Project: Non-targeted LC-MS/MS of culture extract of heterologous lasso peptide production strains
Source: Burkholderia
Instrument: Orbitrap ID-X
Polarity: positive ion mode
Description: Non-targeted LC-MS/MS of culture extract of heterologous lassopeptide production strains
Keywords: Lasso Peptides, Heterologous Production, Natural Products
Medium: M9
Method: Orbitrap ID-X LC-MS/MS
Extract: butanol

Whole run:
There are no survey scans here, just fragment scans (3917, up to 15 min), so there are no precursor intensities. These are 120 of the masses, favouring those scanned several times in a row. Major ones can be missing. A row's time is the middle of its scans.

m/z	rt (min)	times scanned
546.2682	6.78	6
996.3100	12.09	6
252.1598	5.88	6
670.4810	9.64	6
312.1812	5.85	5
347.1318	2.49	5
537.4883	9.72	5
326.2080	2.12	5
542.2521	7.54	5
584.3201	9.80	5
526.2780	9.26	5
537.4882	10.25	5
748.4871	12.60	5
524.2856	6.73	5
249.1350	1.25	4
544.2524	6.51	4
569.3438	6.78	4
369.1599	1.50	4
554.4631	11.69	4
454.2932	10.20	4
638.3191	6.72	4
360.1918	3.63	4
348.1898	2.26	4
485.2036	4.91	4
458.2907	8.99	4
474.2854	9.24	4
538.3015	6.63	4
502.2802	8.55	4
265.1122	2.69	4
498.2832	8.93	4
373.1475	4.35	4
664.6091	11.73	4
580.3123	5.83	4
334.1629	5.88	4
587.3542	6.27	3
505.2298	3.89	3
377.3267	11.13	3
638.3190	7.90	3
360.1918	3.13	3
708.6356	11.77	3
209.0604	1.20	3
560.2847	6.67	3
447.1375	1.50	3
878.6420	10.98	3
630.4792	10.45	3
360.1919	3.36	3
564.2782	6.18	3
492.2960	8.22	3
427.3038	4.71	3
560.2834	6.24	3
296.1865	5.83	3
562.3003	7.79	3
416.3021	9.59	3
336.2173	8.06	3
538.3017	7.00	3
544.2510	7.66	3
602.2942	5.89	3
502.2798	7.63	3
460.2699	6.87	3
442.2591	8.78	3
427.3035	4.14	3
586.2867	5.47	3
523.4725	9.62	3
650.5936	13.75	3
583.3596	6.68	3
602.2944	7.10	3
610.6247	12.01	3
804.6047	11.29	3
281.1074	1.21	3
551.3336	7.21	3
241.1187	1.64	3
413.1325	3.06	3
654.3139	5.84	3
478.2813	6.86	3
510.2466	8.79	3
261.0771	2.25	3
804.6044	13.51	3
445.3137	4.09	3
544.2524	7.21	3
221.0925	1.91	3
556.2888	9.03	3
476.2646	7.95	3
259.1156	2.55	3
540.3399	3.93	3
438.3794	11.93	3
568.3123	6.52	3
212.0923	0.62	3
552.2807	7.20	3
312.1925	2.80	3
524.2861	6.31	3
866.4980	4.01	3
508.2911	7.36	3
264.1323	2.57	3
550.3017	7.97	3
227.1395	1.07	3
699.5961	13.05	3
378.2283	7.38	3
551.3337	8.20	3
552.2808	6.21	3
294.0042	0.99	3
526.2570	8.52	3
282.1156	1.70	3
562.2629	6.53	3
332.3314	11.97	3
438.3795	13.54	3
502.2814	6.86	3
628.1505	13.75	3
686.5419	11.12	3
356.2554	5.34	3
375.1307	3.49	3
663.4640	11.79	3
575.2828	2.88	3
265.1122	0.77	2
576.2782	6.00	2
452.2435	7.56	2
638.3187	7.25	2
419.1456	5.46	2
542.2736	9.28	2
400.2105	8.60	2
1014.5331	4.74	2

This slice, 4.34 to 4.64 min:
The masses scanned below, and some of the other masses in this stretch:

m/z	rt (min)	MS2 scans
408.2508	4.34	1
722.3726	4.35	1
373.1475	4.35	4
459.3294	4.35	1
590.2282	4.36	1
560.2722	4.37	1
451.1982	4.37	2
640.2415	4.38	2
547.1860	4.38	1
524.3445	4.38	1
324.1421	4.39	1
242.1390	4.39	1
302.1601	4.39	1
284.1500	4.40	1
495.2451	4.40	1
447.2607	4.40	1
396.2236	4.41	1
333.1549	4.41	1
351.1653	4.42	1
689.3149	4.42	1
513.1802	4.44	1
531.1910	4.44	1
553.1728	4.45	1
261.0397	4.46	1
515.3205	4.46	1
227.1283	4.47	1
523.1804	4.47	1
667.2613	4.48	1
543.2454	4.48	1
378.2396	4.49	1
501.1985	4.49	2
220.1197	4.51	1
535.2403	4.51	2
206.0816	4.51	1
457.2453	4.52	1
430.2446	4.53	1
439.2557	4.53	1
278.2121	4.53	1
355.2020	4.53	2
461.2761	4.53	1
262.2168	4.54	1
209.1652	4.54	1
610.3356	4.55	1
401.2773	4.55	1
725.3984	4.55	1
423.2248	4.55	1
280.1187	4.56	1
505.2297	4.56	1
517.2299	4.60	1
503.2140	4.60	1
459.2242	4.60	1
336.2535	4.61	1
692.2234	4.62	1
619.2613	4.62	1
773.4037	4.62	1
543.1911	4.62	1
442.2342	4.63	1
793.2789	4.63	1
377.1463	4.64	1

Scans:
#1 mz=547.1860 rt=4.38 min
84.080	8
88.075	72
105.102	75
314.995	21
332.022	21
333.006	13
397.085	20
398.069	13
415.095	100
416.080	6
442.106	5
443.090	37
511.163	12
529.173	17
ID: Losses from the precursor: H2O to 529.173, 2 H2O to 511.163. Small ions: 105.102 C4H13N2O+, 88.075 C4H10NO+, 84.080 C5H10N+. Candidate ion formulas, none certain: C25H31N4O8S+, score 0.17.

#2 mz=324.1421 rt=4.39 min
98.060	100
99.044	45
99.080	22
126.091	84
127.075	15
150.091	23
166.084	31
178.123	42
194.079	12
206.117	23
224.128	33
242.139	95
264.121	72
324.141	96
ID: Ion formula probably C14H23NNaO6+. Estimated probability 0.65.
Peaks:
98.060 C5H8NO+
99.044 C5H7O2+
99.080 C6H11O+
126.091 C7H12NO+
127.075 C7H11O2+
150.091 C9H12NO+
166.084 C7H13NNaO2+
178.123 C11H16NO+
194.079 C8H13NNaO3+
206.117 C12H16NO2+
224.128 C12H18NO3+
242.139 C12H20NO4+ loss of C2H3NaO2
264.121 C12H19NNaO4+ loss of C2H4O2
324.141 C14H23NNaO6+ precursor

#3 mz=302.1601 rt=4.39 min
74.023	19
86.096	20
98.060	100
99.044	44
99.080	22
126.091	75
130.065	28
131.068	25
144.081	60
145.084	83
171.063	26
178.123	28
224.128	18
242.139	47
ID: Ion C14H24NO6+, likely [M+H]+ of C14H23NO6; structure open. Estimated probability 0.83.
Peaks:
74.023 C2H4NO2+
86.096 C5H12N+
98.060 C5H8NO+
99.044 C5H7O2+
99.080 C6H11O+
126.091 C7H12NO+
130.065 C9H8N+
144.081 C10H10N+
178.123 C11H16NO+
224.128 C12H18NO3+ loss of C2H6O3
242.139 C12H20NO4+ loss of C2H4O2

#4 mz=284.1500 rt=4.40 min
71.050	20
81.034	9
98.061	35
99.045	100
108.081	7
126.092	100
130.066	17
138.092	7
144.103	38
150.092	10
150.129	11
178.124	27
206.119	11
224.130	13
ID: Elutes with scan 3, and together they fit one molecule, C14H23NO6, as [M+H]+ there and [M+H-H2O]+ here. The ion is then C14H22NO5+.
Peaks:
71.050 C4H7O+
81.034 C5H5O+
98.061 C5H8NO+
99.045 C5H7O2+
108.081 C7H10N+
126.092 C7H12NO+
130.066 C9H8N+
138.092 C8H12NO+

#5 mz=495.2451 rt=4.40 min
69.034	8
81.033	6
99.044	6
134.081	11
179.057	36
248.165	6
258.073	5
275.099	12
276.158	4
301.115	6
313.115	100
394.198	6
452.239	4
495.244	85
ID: Ion formula probably C23H35N4O8+. A better scan would help confirm this. Estimated probability 0.72.
Peaks:
69.034 C4H5O+
81.033 C5H5O+
99.044 C5H7O2+
134.081 C5H12NO3+
179.057 C7H7N4O2+
248.165 C15H22NO2+
258.073 C9H12N3O6+
275.099 C9H15N4O6+
276.158 C16H22NO3+
301.115 C11H17N4O6+
313.115 C12H17N4O6+
452.239 C22H34N3O7+ loss of HNCO
495.244 C23H35N4O8+ precursor

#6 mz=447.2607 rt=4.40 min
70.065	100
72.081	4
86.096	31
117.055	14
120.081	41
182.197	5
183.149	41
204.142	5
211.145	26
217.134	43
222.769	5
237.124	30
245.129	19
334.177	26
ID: Ion C23H35N4O5+, likely [M+H]+ of C23H34N4O5; structure open. Estimated probability 0.96. Likely class: Polypeptides.
Peaks:
70.065 C4H8N+
72.081 C4H10N+
86.096 C5H12N+
117.055 C5H9O3+
120.081 C8H10N+
183.149 C10H19N2O+
211.145 C11H19N2O2+
217.134 C13H17N2O+
245.129 C14H17N2O2+
334.177 C17H24N3O4+
Candidates for C23H34N4O5 [M+H]+, with the chance of each:
CC(C)CC(NC(=O)C1CCCN1C(=O)C(N)Cc1ccccc1)C(=O)NC(C)C(=O)O (in silico), p=0.15
CCC(C)C(NC(=O)C1CCCN1C(=O)C(N)Cc1ccccc1)C(=O)NC(C)C(=O)O (in silico), p=0.05
not listed, p=0.80

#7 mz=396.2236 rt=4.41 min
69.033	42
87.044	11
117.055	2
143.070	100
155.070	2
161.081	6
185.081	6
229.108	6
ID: Ion formula probably C18H30N5O5+. A better scan would help confirm this. Estimated probability 0.80.
Peaks:
69.033 C4H5O+
87.044 C4H7O2+
143.070 C7H11O3+
229.108 C11H17O5+

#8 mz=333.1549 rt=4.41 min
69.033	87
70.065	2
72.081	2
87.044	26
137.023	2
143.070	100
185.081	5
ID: Ion formula probably C15H25O8+. Estimated probability 0.69.
Peaks:
69.033 C4H5O+
87.044 C4H7O2+
143.070 C7H11O3+
185.081 C9H13O4+
Candidates for C15H24O8 [M+H]+, with the chance of each:
C=C(C)C(=O)OCC(O)COCOCC(O)COC(=O)C(=C)C, p=0.43
not listed, p=0.57

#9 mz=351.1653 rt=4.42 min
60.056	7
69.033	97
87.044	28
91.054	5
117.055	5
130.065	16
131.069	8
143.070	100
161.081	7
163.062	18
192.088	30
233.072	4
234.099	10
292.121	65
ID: Small ions: 143.070 C7H11O3+, 130.065 C9H8N+, 117.055 C5H9O3+, 87.044 C4H7O2+, 69.033 C4H5O+.

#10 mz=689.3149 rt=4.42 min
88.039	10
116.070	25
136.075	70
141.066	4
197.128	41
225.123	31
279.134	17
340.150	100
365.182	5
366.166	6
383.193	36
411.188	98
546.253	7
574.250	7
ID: Ion C32H45N6O11+, likely [M+H]+ of C32H44N6O11; structure open. Estimated probability 0.98. Likely class: Polypeptides.
Peaks:
88.039 C3H6NO2+
116.070 C5H10NO2+
136.075 C8H10NO+
141.066 C6H9N2O2+
197.128 C10H17N2O2+
225.123 C11H17N2O3+
340.150 C15H22N3O6+
366.166 C17H24N3O6+
574.250 C27H36N5O9+

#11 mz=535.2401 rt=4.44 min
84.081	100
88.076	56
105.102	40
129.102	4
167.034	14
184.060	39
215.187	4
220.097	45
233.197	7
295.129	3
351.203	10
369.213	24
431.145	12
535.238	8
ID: Small ions: 105.102 C4H13N2O+, 88.076 C4H10NO+, 84.081 C5H10N+. Candidate ion formulas, none certain: C25H35N4O9+, score 0.18.

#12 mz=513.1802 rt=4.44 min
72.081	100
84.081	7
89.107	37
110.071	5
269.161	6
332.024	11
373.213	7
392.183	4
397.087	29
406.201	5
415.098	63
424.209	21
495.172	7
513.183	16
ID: Small ions: 110.071 C5H8N3+, 89.107 C4H13N2+, 84.081 C5H10N+, 72.081 C4H10N+.

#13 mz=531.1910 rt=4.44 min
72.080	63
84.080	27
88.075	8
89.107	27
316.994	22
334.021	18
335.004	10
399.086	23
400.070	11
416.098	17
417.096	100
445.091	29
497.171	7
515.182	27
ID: Small ions: 89.107 C4H13N2+, 88.075 C4H10NO+, 84.080 C5H10N+, 72.080 C4H10N+.

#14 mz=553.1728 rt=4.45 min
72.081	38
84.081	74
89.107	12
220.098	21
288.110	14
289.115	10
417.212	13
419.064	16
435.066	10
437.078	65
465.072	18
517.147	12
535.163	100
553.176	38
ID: Small ions: 89.107 C4H13N2+, 84.081 C5H10N+, 72.081 C4H10N+. Candidate ion formulas, none certain: C27H26FN4O8+, score 0.20.

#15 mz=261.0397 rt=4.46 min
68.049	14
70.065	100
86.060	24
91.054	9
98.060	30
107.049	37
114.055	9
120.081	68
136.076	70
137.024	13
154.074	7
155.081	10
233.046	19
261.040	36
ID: Small ions: 114.055 C5H8NO2+, 107.049 C7H7O+, 98.060 C5H8NO+, 91.054 C7H7+, 86.060 C4H8NO+, 70.065 C4H8N+, 68.049 C4H6N+.

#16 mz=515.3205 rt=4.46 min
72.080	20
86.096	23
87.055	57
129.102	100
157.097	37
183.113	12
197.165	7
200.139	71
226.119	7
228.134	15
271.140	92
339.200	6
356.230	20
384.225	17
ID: Small ions: 87.055 C3H7N2O+, 86.096 C5H12N+, 72.080 C4H10N+.

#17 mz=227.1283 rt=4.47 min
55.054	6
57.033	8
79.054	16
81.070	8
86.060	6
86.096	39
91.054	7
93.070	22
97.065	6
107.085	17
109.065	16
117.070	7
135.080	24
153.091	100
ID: Small ions: 135.080 C9H11O+, 109.065 C7H9O+, 107.085 C8H11+, 97.065 C6H9O+, 93.070 C7H9+, 91.054 C7H7+, 86.096 C5H12N+, 81.070 C6H9+, 79.054 C6H7+, 57.033 C3H5O+, 55.054 C4H7+.

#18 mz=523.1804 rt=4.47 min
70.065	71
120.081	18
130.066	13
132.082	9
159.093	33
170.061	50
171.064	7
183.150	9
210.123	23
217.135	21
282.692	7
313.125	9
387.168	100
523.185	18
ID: Ion formula probably C22H31N6O5S2+. Estimated probability 0.62.
Peaks:
70.065 C4H8N+
120.081 C8H10N+
130.066 C9H8N+
170.061 C6H10N4S+•
210.123 C10H16N3O2+
Candidates for C22H30N6O5S2 [M+H]+, with the chance of each:
NC(=O)C(Cc1c[nH]c2ccccc12)NC(=O)C1CCCN1C(=O)C(N)CSSCC(N)C(=O)O (in silico), p=0.15
not listed, p=0.85

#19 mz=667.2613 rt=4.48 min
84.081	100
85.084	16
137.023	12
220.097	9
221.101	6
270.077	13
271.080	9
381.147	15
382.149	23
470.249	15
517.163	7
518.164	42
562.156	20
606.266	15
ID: Small ions: 84.081 C5H10N+.

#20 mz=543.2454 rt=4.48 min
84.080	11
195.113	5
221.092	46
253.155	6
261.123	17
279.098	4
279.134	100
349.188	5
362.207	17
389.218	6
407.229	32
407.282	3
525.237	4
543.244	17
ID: Ion C27H35N4O8+, likely [M+H]+ of C27H34N4O8; structure open. Estimated probability 0.82.
Peaks:
84.080 C5H10N+
195.113 C10H15N2O2+
221.092 C11H13N2O3+
253.155 C13H21N2O3+
261.123 C14H17N2O3+
279.098 C13H15N2O5+
279.134 C14H19N2O4+
349.188 C17H25N4O4+
362.207 C19H28N3O4+
407.229 C20H31N4O5+
525.237 C27H33N4O7+ loss of H2O
543.244 C27H35N4O8+ precursor

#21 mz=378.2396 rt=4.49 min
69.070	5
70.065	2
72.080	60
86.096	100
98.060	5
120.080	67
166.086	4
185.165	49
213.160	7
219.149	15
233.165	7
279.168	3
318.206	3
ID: Ion C20H32N3O4+, likely [M+H]+ of C20H31N3O4; structure open. Estimated probability 0.99. Likely class: Polypeptides.
Peaks:
69.070 C5H9+
72.080 C4H10N+
86.096 C5H12N+
98.060 C5H8NO+
120.080 C8H10N+
166.086 C9H12NO2+
185.165 C10H21N2O+
213.160 C11H21N2O2+
219.149 C13H19N2O+
233.165 C14H21N2O+
Candidates for C20H31N3O4 [M+H]+, with the chance of each:
Val-Leu-Phe, CC(C)CC(NC(=O)C(N)C(C)C)C(=O)NC(Cc1ccccc1)C(=O)O, p=0.19
Val-Ile-Phe, CCC(C)C(NC(=O)C(N)C(C)C)C(=O)NC(Cc1ccccc1)C(=O)O, p=0.08
not listed, p=0.73

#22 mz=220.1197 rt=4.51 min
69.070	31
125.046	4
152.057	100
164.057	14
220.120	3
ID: The ion is C10H14N5O+. Estimated probability 1.00.
Peaks:
69.070 C5H9+
152.057 C5H6N5O+ loss of C5H8
164.057 C6H6N5O+ loss of C4H8
220.120 C10H14N5O+ precursor

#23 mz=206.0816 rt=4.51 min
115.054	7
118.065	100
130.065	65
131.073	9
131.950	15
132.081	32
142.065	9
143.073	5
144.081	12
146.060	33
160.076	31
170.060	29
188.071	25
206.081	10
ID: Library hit: Indolelactic acid; C11H11NO3; [M+H]+; O=C(O)C(O)Cc1c[nH]c2ccccc12. Compound class: Organoheterocyclic compounds > Indoles and derivatives.
Peaks:
115.054 C9H7+ loss of C2H5NO3
118.065 C8H8N+ (*c1c[nH]c2ccccc12)
130.065 C9H8N+ indolylmethyl (quinolinium)
132.081 C9H10N+ (*Cc1c[nH]c2ccccc12)
142.065 C10H8N+ loss of CH2O2 + H2O
144.081 C10H10N+ loss of CH2O3
146.060 C9H8NO+ loss of C2H4O2
160.076 C10H10NO+ loss of CH2O2
170.060 C11H8NO+ loss of 2 H2O
188.071 C11H10NO2+ loss of H2O
206.081 C11H12NO3+ precursor

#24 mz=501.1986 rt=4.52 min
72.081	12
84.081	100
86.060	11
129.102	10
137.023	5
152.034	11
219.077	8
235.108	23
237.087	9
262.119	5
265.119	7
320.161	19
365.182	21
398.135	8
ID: Small ions: 129.102 C6H13N2O+, 86.060 C4H8NO+, 84.081 C5H10N+, 72.081 C4H10N+. Candidate ion formulas, none certain: C24H29N4O8+, score 0.13.

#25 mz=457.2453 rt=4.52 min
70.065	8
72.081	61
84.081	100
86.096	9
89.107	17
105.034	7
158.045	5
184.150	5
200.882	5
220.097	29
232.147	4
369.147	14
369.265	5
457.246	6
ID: Ion C24H33N4O5+, likely [M+H]+ of C24H32N4O5; structure open. Estimated probability 0.93. Likely class: Benzene and substituted derivatives.
Peaks:
70.065 C4H8N+
72.081 C4H10N+
84.081 C5H10N+
86.096 C5H12N+
89.107 C4H13N2+
105.034 C7H5O+
158.045 C6H8NO4+
220.097 C12H14NO3+
369.265 C22H33N4O+ loss of C2O4
457.246 C24H33N4O5+ precursor

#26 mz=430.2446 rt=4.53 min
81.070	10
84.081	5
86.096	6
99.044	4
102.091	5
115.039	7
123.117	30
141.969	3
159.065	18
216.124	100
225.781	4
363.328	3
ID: Likely COC(=O)CCC(=O)OCCN1C(C)(C)CC(OC(=O)CCC(=O)OC)CC1(C)C (C21H35NO8, [M+H]+). Estimated probability 0.77. Likely class: Carboxylic acids and derivatives.
Peaks:
81.070 C6H9+
84.081 C5H10N+ tetrahydropyridinium (piperidine type)
86.096 C5H12N+
99.044 C5H7O2+
102.091 C5H12NO+
115.039 C5H7O3+ (*C(=O)CCC(=O)OC)
123.117 C9H15+
159.065 C7H11O4+ (*CCOC(=O)CCC(=O)OC)
216.124 C10H18NO4+
Candidates for C21H35NO8 [M+H]+, with the chance of each:
COC(=O)CCC(=O)OCCN1C(C)(C)CC(OC(=O)CCC(=O)OC)CC1(C)C, p=0.77
not listed, p=0.23

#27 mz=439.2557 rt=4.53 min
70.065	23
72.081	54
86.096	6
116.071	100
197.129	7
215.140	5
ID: Ion C21H35N4O6+, likely [M+H]+ of C21H34N4O6; structure open. Estimated probability 0.83.
Peaks:
70.065 C4H8N+
72.081 C4H10N+
86.096 C5H12N+
116.071 C5H10NO2+
197.129 C10H17N2O2+
215.140 C10H19N2O3+

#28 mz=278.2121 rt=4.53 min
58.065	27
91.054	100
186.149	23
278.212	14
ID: Ion C17H28NO2+, likely [M]+ of C17H28NO2; structure open. Estimated probability 0.91. Likely class: Benzene and substituted derivatives.
Peaks:
58.065 C3H8N+
91.054 C7H7+
186.149 C10H20NO2+ loss of C7H8
278.212 C17H28NO2+ precursor
Candidates for C17H28NO2 [M]+, with the chance of each:
C[N+](C)(CCCCCCCC(=O)O)Cc1ccccc1 (in silico), p=0.24
not listed, p=0.76

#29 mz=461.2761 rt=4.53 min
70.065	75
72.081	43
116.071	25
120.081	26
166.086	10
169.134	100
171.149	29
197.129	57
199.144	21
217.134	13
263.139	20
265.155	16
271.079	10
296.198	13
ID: Ion C24H37N4O5+, likely [M+H]+ of C24H36N4O5; structure open. Estimated probability 1.00. Likely class: Polypeptides.
Peaks:
70.065 C4H8N+
72.081 C4H10N+
116.071 C5H10NO2+
120.081 C8H10N+
166.086 C9H12NO2+
169.134 C9H17N2O+
171.149 C9H19N2O+
197.129 C10H17N2O2+
199.144 C10H19N2O2+
217.134 C13H17N2O+
263.139 C14H19N2O3+
265.155 C14H21N2O3+
296.198 C15H26N3O3+

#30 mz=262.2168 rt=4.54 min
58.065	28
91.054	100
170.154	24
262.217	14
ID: The ion is C17H28NO+. Estimated probability 0.97. Likely class: Benzene and substituted derivatives.
Peaks:
58.065 C3H8N+
91.054 C7H7+
170.154 C10H20NO+ loss of C7H8
262.217 C17H28NO+ precursor

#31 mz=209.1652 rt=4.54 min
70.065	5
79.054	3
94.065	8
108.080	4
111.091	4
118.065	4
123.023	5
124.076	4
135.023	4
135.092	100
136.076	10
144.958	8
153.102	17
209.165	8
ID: Ion C12H21N2O+, likely [M+H]+ of C12H20N2O; structure open. Estimated probability 0.82.
Peaks:
70.065 C4H8N+
94.065 C6H8N+
108.080 C7H10N+
135.092 C8H11N2+ loss of C4H10O
136.076 C8H10NO+ loss of C4H11N
153.102 C8H13N2O+ loss of C4H8
209.165 C12H21N2O+ precursor

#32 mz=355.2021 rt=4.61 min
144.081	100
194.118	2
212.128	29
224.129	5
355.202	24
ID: [M+H]+ of Yohimbine (C21H26N2O3); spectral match. COC(=O)C1C(O)CCC2CN3CCc4c([nH]c5ccccc45)C3CC21. (Alkaloids and derivatives > Yohimbine alkaloids).
Peaks:
144.081 C10H10N+
194.118 C11H16NO2+
212.128 C11H18NO3+
224.129 C12H18NO3+
355.202 C21H27N2O3+ precursor

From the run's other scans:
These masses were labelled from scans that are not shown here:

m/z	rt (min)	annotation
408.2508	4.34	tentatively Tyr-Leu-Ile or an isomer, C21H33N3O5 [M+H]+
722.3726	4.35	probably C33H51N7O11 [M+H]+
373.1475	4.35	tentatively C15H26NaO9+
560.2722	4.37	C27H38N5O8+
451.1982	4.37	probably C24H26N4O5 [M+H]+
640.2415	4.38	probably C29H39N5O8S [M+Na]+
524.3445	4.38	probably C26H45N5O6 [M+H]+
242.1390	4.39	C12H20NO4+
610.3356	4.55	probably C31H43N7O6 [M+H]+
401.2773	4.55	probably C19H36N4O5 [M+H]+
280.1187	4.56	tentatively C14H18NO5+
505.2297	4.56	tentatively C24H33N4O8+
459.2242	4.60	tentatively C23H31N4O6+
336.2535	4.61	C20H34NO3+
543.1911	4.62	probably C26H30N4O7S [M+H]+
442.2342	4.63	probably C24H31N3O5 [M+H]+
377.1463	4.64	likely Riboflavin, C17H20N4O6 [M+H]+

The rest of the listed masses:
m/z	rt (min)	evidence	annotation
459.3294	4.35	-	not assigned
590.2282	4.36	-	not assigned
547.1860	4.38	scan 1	not assigned
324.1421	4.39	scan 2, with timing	probably [M+Na]+ of the molecule that gives 302.1601 (C14H23NO6)
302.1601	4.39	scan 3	probably C14H23NO6 [M+H]+
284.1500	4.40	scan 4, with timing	probably [M+H-H2O]+ of the molecule that gives 302.1601 (C14H23NO6)
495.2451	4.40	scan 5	tentatively C23H35N4O8+
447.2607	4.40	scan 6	probably C23H34N4O5 [M+H]+
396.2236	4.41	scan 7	tentatively C18H30N5O5+
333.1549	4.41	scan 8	tentatively C15H25O8+
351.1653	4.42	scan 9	not assigned
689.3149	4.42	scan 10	probably C32H44N6O11 [M+H]+
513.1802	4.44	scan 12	not assigned
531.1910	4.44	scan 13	not assigned
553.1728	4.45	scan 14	not assigned
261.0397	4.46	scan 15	not assigned
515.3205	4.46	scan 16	not assigned
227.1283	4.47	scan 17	not assigned
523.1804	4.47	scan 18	tentatively C22H31N6O5S2+
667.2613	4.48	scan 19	not assigned
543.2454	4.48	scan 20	probably C27H34N4O8 [M+H]+
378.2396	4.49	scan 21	probably C20H31N3O4 [M+H]+
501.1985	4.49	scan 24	not assigned
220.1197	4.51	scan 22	C10H14N5O+
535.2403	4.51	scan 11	not assigned
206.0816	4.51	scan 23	putatively Indolelactic acid, C11H11NO3 [M+H]+
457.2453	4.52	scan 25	probably C24H32N4O5 [M+H]+
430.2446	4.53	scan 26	likely COC(=O)CCC(=O)OCCN1C(C)(C)CC(OC(=O)CCC(=O)OC)CC1(C)C, C21H35NO8 [M+H]+, usually a lab contaminant
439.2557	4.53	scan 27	probably C21H34N4O6 [M+H]+
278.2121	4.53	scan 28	probably C17H28NO2 [M]+
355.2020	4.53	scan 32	putatively Yohimbine, C21H26N2O3 [M+H]+
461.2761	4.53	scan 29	probably C24H36N4O5 [M+H]+
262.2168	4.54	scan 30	C17H28NO+
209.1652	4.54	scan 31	probably C12H20N2O [M+H]+
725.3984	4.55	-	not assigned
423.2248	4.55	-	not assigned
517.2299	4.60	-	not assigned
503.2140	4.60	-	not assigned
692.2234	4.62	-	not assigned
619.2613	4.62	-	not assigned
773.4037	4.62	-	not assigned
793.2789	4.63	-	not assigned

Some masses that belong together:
- At 4.39 min, 3 masses probably come from one molecule, C14H23NO6: 302.1601 [M+H]+, 324.1421 [M+Na]+ and 284.1500 [M+H-H2O]+.